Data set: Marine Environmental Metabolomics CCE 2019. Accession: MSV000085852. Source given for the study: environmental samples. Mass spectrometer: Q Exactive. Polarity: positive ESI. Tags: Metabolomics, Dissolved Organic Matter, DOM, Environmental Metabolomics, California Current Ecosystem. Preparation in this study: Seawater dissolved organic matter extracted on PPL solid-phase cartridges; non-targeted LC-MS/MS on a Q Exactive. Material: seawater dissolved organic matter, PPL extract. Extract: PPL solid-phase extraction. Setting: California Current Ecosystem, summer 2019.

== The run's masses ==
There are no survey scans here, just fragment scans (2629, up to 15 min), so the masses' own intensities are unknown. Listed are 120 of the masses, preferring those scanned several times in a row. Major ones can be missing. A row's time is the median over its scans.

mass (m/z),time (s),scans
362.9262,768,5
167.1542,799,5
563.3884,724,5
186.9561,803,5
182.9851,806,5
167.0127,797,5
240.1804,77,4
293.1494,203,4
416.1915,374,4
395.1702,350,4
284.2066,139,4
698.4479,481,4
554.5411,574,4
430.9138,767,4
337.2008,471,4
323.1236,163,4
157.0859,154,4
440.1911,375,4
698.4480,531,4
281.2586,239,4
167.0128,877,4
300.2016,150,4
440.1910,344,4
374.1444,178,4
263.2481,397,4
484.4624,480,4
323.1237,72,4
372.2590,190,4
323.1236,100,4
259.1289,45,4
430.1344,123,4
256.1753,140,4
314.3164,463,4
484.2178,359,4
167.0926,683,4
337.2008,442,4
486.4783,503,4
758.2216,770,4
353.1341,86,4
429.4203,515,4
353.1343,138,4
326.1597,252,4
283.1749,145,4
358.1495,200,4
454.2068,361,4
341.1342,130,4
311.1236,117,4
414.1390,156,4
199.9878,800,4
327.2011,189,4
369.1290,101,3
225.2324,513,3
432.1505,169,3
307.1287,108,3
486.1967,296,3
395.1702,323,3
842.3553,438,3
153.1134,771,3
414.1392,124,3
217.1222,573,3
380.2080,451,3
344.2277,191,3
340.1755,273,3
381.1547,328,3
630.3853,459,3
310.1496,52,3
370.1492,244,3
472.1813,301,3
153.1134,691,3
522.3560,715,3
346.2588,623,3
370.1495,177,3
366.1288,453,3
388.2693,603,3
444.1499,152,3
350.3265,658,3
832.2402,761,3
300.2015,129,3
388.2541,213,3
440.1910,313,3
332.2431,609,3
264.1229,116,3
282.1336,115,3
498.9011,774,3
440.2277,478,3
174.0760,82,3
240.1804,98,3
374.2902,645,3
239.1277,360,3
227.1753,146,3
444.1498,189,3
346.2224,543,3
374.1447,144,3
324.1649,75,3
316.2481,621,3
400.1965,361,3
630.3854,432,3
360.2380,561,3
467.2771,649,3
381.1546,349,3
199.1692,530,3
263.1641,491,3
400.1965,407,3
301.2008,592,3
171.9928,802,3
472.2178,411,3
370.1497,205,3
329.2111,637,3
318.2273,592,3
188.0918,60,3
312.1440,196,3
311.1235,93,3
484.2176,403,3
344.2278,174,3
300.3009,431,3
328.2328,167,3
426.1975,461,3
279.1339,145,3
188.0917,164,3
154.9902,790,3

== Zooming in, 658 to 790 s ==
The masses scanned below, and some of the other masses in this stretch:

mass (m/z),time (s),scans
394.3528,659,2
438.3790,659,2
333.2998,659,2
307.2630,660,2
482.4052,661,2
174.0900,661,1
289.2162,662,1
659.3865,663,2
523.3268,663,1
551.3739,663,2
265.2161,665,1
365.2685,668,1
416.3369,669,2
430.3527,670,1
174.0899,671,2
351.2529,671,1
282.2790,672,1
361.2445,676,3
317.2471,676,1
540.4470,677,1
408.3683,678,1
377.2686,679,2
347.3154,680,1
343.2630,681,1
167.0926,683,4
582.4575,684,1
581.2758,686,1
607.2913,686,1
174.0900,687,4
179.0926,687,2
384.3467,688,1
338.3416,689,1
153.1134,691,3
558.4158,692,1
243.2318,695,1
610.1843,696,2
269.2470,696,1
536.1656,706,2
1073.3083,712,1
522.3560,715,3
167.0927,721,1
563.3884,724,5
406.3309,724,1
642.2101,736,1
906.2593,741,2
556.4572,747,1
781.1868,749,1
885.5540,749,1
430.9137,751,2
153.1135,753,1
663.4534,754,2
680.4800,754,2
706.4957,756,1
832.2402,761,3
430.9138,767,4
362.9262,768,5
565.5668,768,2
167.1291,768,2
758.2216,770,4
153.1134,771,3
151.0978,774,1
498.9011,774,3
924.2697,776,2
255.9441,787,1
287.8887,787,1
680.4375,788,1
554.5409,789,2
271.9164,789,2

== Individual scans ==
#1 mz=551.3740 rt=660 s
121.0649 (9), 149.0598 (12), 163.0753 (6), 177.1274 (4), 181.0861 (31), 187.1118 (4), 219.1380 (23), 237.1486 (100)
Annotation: Small ions: 121.0649 C8H9O+. Ranked ion formulas (unconfirmed): C35H51O5+, score 0.41.

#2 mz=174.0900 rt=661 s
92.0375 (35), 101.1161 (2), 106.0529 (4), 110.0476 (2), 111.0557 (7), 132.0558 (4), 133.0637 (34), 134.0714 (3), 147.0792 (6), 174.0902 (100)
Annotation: Mass differences fit HCN to 147.0792. Small ions: 134.0714 C7H8N3+, 132.0558 C7H6N3+.

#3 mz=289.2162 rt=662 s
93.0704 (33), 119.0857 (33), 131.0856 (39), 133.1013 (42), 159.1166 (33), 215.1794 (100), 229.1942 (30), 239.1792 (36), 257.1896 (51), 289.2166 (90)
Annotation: The ion is C19H29O2+.
Assigned peaks: 93.0704 C7H9+; 119.0857 C9H11+; 131.0856 C10H11+; 159.1166 C12H15+; 215.1794 C16H23+; 239.1792 C18H23+; 289.2166 precursor

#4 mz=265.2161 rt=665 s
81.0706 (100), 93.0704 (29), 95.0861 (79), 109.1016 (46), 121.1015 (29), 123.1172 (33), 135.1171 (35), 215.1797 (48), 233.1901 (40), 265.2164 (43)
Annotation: The ion is C17H29O2+.
Assigned peaks: 81.0706 C6H9+; 93.0704 C7H9+; 95.0861 C7H11+; 109.1016 C8H13+; 123.1172 C9H15+; 135.1171 C10H15+; 215.1797 C16H23+; 233.1901 C16H25O+; 265.2164 precursor

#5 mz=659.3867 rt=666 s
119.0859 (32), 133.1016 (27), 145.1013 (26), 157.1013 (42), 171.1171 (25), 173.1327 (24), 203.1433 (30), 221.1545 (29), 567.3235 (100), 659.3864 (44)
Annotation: Small ions: 173.1327 C13H17+, 171.1171 C13H15+, 157.1013 C12H13+, 145.1013 C11H13+, 119.0859 C9H11+.

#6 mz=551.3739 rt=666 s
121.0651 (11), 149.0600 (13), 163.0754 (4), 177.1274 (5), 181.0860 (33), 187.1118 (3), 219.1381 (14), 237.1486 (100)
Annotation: Small ions: 121.0651 C8H9O+. Ranked ion formulas (unconfirmed): C35H51O5+, score 0.44.

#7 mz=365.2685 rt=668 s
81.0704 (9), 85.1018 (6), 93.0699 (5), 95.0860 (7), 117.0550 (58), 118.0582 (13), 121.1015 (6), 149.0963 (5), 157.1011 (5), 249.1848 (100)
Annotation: C22H37O4+; most likely C22H36O4 as [M+H]+. No structure assigned.
Assigned peaks: 81.0704 C6H9+; 85.1018 C6H13+; 93.0699 C7H9+; 95.0860 C7H11+; 117.0550 C5H9O3+; 149.0963 C10H13O+; 157.1011 C12H13+; 249.1848 C16H25O2+

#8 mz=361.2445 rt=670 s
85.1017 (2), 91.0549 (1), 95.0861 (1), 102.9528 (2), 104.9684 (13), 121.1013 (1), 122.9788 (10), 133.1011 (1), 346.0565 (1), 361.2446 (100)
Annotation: Small ions: 95.0861 C7H11+, 91.0549 C7H7+, 85.1017 C6H13+.

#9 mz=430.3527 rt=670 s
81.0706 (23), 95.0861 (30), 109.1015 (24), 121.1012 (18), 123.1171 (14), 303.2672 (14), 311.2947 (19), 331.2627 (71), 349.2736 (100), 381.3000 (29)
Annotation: C24H48NO5+; most likely C24H44O5 as [M+NH4]+. No structure assigned.

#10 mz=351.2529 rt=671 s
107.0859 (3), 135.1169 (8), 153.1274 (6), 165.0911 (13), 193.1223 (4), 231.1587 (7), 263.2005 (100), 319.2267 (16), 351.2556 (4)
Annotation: C21H35O4+; most likely C21H34O4 as [M+H]+. No structure assigned.
Assigned peaks: 135.1169 C10H15+; 153.1274 C10H17O+; 165.0911 C10H13O2+; 263.2005 C17H27O2+; 351.2556 precursor

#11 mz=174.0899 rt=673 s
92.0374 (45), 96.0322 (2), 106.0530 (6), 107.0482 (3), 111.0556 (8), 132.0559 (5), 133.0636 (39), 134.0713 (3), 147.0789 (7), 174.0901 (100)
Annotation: Mass differences fit HCN to 147.0789. Small ions: 134.0713 C7H8N3+, 132.0559 C7H6N3+.

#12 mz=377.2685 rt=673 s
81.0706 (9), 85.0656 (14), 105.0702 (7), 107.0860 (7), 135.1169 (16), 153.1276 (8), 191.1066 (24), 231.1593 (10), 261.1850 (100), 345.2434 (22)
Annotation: C23H37O4+; most likely C23H36O4 as [M+H]+. No structure assigned.
Assigned peaks: 81.0706 C6H9+; 85.0656 C5H9O+; 105.0702 C8H9+; 107.0860 C8H11+; 135.1169 C10H15+; 153.1276 C10H17O+; 191.1066 C12H15O2+; 231.1593 C12H23O4+; 261.1850 C17H25O2+; 345.2434 C22H33O3+

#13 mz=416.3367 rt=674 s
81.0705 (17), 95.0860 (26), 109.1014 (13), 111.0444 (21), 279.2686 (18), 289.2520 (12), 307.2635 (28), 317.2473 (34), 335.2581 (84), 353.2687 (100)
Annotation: C23H46NO5+; most likely C23H42O5 as [M+NH4]+. No structure assigned.
Assigned peaks: 81.0705 C6H9+; 95.0860 C7H11+; 109.1014 C8H13+; 111.0444 C6H7O2+; 279.2686 C19H35O+; 307.2635 C20H35O2+; 353.2687 C21H37O4+

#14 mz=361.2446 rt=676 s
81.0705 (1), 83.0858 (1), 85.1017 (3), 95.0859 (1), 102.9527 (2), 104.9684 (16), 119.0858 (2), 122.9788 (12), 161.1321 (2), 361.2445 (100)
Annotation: Small ions: 119.0858 C9H11+, 95.0859 C7H11+, 85.1017 C6H13+, 83.0858 C6H11+, 81.0705 C6H9+.

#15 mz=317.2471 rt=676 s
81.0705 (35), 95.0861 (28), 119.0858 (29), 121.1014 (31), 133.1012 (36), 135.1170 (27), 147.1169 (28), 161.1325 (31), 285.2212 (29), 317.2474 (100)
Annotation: The ion is C21H33O2+.
Assigned peaks: 81.0705 C6H9+; 95.0861 C7H11+; 119.0858 C9H11+; 135.1170 C10H15+; 147.1169 C11H15+; 161.1325 C12H17+; 285.2212 C20H29O+; 317.2474 precursor

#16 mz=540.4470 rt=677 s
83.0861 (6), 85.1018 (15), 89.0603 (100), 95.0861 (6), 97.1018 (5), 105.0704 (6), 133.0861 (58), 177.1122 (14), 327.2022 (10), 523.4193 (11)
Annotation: C28H62NO8+; most likely C28H58O8 as [M+NH4]+. No structure assigned.
Possible structures for C28H58O8 [M+NH4]+ (probability): CCCCCCCCCCCCCCOCCOCCOCCOCCOCCOCCOCCO 0.52; none of these 0.48
Assigned peaks: 83.0861 C6H11+; 85.1018 C6H13+; 95.0861 C7H11+; 97.1018 C7H13+; 105.0704 C8H9+; 327.2022 C14H31O8+

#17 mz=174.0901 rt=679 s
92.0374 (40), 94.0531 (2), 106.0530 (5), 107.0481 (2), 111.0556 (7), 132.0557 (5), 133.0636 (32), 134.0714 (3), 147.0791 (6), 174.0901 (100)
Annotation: Mass differences fit HCN to 147.0791. Small ions: 134.0714 C7H8N3+, 132.0557 C7H6N3+.

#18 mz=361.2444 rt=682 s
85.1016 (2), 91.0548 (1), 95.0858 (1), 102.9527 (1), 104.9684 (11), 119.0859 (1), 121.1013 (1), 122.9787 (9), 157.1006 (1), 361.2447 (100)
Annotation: Small ions: 119.0859 C9H11+, 95.0858 C7H11+, 91.0548 C7H7+, 85.1016 C6H13+.

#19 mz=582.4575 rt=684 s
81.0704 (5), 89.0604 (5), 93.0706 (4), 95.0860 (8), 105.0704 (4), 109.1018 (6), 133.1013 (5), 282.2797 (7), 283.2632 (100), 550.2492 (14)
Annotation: C30H64NO9+; most likely C30H60O9 as [M+NH4]+. No structure assigned.
Possible structures for C30H60O9 [M+NH4]+ (probability): CCCCCCCCCCCCCCCC(=O)OCCOCCOCCOCCOCCOCCOCCO 0.52; none of these 0.48
Assigned peaks: 81.0704 C6H9+; 89.0604 C4H9O2+; 93.0706 C7H9+; 95.0860 C7H11+; 105.0704 C8H9+; 109.1018 C8H13+; 282.2797 C18H36NO+; 283.2632 C18H35O2+

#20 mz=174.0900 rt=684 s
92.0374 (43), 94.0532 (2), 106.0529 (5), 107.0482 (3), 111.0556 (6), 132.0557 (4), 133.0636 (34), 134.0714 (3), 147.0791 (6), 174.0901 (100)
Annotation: Mass differences fit HCN to 147.0791. Small ions: 134.0714 C7H8N3+, 132.0557 C7H6N3+.

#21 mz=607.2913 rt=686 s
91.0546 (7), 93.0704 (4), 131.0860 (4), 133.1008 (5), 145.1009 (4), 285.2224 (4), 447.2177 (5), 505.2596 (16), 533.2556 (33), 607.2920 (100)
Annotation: C36H39N4O5+; most likely C36H38N4O5 as [M+H]+. No structure assigned. A better scan would help confirm this.
Possible structures for C36H38N4O5 [M+H]+ (probability): C=Cc1c(C)c2cc3[nH]c(c(C)c3C=C)c(=O)c3nc(cc4[nH]c(cc1[nH]2)c(C)c4CCC(=O)OC)C(CCC(=O)OC)=C3C 0.07; C=Cc1c(C)c2cc3nc(cc4[nH]c(cc5nc(cc1[nH]2)C1(C)OC51C=C)c(C)c4CCC(=O)OC)C(CCC(=O)OC)=C3C 0.05; C=Cc1c(C)c2cc3nc(cc4[nH]c(cc5nc(cc1[nH]2)C(C)=C5CC)c(C)c4C(=O)CC(=O)OC)C(CCC(=O)OC)=C3C (in silico) 0.03; none of these 0.85
Assigned peaks: 91.0546 C7H7+; 93.0704 C7H9+; 131.0860 C10H11+; 145.1009 C11H13+; 285.2224 C20H29O+; 447.2177 C28H31O5+; 505.2596 C29H35N3O5+•; 533.2556 C33H33N4O3+; 607.2920 precursor

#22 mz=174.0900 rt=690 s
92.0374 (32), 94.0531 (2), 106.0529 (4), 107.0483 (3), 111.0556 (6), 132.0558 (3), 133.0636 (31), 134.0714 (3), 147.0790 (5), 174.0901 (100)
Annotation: Mass differences fit HCN to 147.0790. Small ions: 134.0714 C7H8N3+, 132.0558 C7H6N3+.

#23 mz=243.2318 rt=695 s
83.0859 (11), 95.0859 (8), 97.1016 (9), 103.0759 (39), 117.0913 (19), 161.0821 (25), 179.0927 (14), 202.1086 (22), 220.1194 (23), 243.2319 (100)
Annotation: C15H31O2+; most likely C15H30O2 as [M+H]+. No structure assigned.
Possible structures for C15H30O2 [M+H]+ (probability): Methyl tetradecanoate, CCCCCCCCCCCCCC(=O)OC 0.13; none of these 0.87
Assigned peaks: 83.0859 C6H11+; 95.0859 C7H11+; 97.1016 C7H13+; 103.0759 C5H11O2+; 117.0913 C6H13O2+; 243.2319 precursor

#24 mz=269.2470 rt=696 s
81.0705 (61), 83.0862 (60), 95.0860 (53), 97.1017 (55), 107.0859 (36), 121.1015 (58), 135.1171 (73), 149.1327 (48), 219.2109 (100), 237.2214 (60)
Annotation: The ion is C17H33O2+.
Assigned peaks: 81.0705 C6H9+; 83.0862 C6H11+; 95.0860 C7H11+; 97.1017 C7H13+; 107.0859 C8H11+; 135.1171 C10H15+; 219.2109 C16H27+; 237.2214 C16H29O+

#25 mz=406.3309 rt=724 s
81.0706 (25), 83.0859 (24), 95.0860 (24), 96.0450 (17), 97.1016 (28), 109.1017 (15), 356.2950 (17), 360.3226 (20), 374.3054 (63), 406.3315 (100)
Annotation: The ion is C25H44NO3+.
Assigned peaks: 81.0706 C6H9+; 83.0859 C6H11+; 95.0860 C7H11+; 96.0450 C5H6NO+; 97.1016 C7H13+; 109.1017 C8H13+; 356.2950 C24H38NO+; 374.3054 C24H40NO2+; 406.3315 precursor

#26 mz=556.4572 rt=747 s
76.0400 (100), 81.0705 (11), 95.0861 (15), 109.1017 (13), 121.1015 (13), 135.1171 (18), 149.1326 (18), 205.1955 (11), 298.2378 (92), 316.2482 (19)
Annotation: C32H62NO6+; most likely C32H61NO6 as [M+H]+. No structure assigned.
Possible structures for C32H61NO6 [M+H]+ (probability): CC(C)CCCCCCCCCC(O)CC(=O)OC(CCCCCCCCCC(C)C)CC(=O)NCC(=O)O (in silico) 0.14; none of these 0.86
Assigned peaks: 76.0400 C2H6NO2+; 81.0705 C6H9+; 95.0861 C7H11+; 109.1017 C8H13+; 135.1171 C10H15+; 149.1326 C11H17+; 205.1955 C15H25+; 298.2378 C17H32NO3+; 316.2482 C17H34NO4+

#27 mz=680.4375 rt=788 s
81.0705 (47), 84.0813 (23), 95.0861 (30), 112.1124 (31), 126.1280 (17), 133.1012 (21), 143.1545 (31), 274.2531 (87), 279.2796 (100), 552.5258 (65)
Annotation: Small ions: 143.1545 C8H19N2+, 126.1280 C8H16N+, 112.1124 C7H14N+, 95.0861 C7H11+, 84.0813 C5H10N+, 81.0705 C6H9+. Possible markers: 84.0813 (lysine or pipecolate immonium).

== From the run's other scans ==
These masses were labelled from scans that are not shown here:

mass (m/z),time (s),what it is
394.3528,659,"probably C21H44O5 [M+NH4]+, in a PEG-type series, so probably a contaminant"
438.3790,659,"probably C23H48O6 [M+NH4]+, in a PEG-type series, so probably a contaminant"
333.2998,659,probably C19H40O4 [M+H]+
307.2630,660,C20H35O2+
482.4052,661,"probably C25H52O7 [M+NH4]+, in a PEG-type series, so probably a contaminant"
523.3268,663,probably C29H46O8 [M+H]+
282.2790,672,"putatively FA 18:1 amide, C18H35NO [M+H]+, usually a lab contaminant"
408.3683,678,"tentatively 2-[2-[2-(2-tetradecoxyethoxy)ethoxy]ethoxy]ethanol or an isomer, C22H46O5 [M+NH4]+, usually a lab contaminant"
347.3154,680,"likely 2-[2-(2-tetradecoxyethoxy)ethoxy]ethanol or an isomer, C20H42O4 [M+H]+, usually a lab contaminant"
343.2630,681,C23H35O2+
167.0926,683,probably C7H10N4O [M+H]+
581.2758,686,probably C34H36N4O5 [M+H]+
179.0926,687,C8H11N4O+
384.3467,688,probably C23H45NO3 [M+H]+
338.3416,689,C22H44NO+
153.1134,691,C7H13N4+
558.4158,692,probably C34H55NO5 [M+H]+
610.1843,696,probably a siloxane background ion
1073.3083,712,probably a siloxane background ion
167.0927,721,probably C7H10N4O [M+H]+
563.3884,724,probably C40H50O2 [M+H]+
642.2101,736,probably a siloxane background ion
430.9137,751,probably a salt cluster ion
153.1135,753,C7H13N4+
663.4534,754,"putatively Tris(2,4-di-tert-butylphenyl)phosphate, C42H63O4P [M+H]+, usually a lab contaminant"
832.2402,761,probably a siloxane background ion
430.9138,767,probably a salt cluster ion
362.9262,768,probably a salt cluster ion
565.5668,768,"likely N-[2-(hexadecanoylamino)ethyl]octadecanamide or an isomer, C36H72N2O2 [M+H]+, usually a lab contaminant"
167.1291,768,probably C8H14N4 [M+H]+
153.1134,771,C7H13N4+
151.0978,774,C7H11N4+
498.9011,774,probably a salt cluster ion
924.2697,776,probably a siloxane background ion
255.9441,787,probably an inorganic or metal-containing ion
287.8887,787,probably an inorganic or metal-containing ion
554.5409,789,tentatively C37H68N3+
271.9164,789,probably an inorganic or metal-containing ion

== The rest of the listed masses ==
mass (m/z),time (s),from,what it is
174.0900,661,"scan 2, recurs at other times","unknown (perhaps background, or a peak's tail)"
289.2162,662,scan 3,C19H29O2+
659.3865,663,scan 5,unknown
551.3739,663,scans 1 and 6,unknown
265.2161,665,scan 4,C17H29O2+
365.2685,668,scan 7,probably C22H36O4 [M+H]+
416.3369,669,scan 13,probably C23H42O5 [M+NH4]+
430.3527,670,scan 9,probably C24H44O5 [M+NH4]+
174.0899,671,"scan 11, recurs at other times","unknown (perhaps background, or a peak's tail)"
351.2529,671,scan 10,probably C21H34O4 [M+H]+
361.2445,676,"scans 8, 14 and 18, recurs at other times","unknown (perhaps background, or a peak's tail)"
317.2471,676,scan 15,C21H33O2+
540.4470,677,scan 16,"probably C28H58O8 [M+NH4]+, in a PEG-type series, so probably a contaminant"
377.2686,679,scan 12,probably C23H36O4 [M+H]+
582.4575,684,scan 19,probably C30H60O9 [M+NH4]+
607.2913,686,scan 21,probably C36H38N4O5 [M+H]+
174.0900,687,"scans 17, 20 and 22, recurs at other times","unknown (perhaps background, or a peak's tail)"
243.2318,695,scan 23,probably C15H30O2 [M+H]+
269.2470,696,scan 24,C17H33O2+
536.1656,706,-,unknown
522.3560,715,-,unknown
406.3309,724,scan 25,C25H44NO3+
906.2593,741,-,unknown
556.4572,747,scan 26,probably C32H61NO6 [M+H]+
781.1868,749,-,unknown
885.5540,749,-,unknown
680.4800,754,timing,"probably [M+NH4]+ of the molecule that gives 663.4534 (putatively Tris(2,4-di-tert-butylphenyl)phosphate), usually a lab contaminant"
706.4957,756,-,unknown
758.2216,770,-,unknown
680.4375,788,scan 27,unknown

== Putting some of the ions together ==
- At 754 s, 2 masses probably come from one molecule, putatively Tris(2,4-di-tert-butylphenyl)phosphate (C42H63O4P), usually a lab contaminant: 663.4534 [M+H]+ and 680.4800 [M+NH4]+.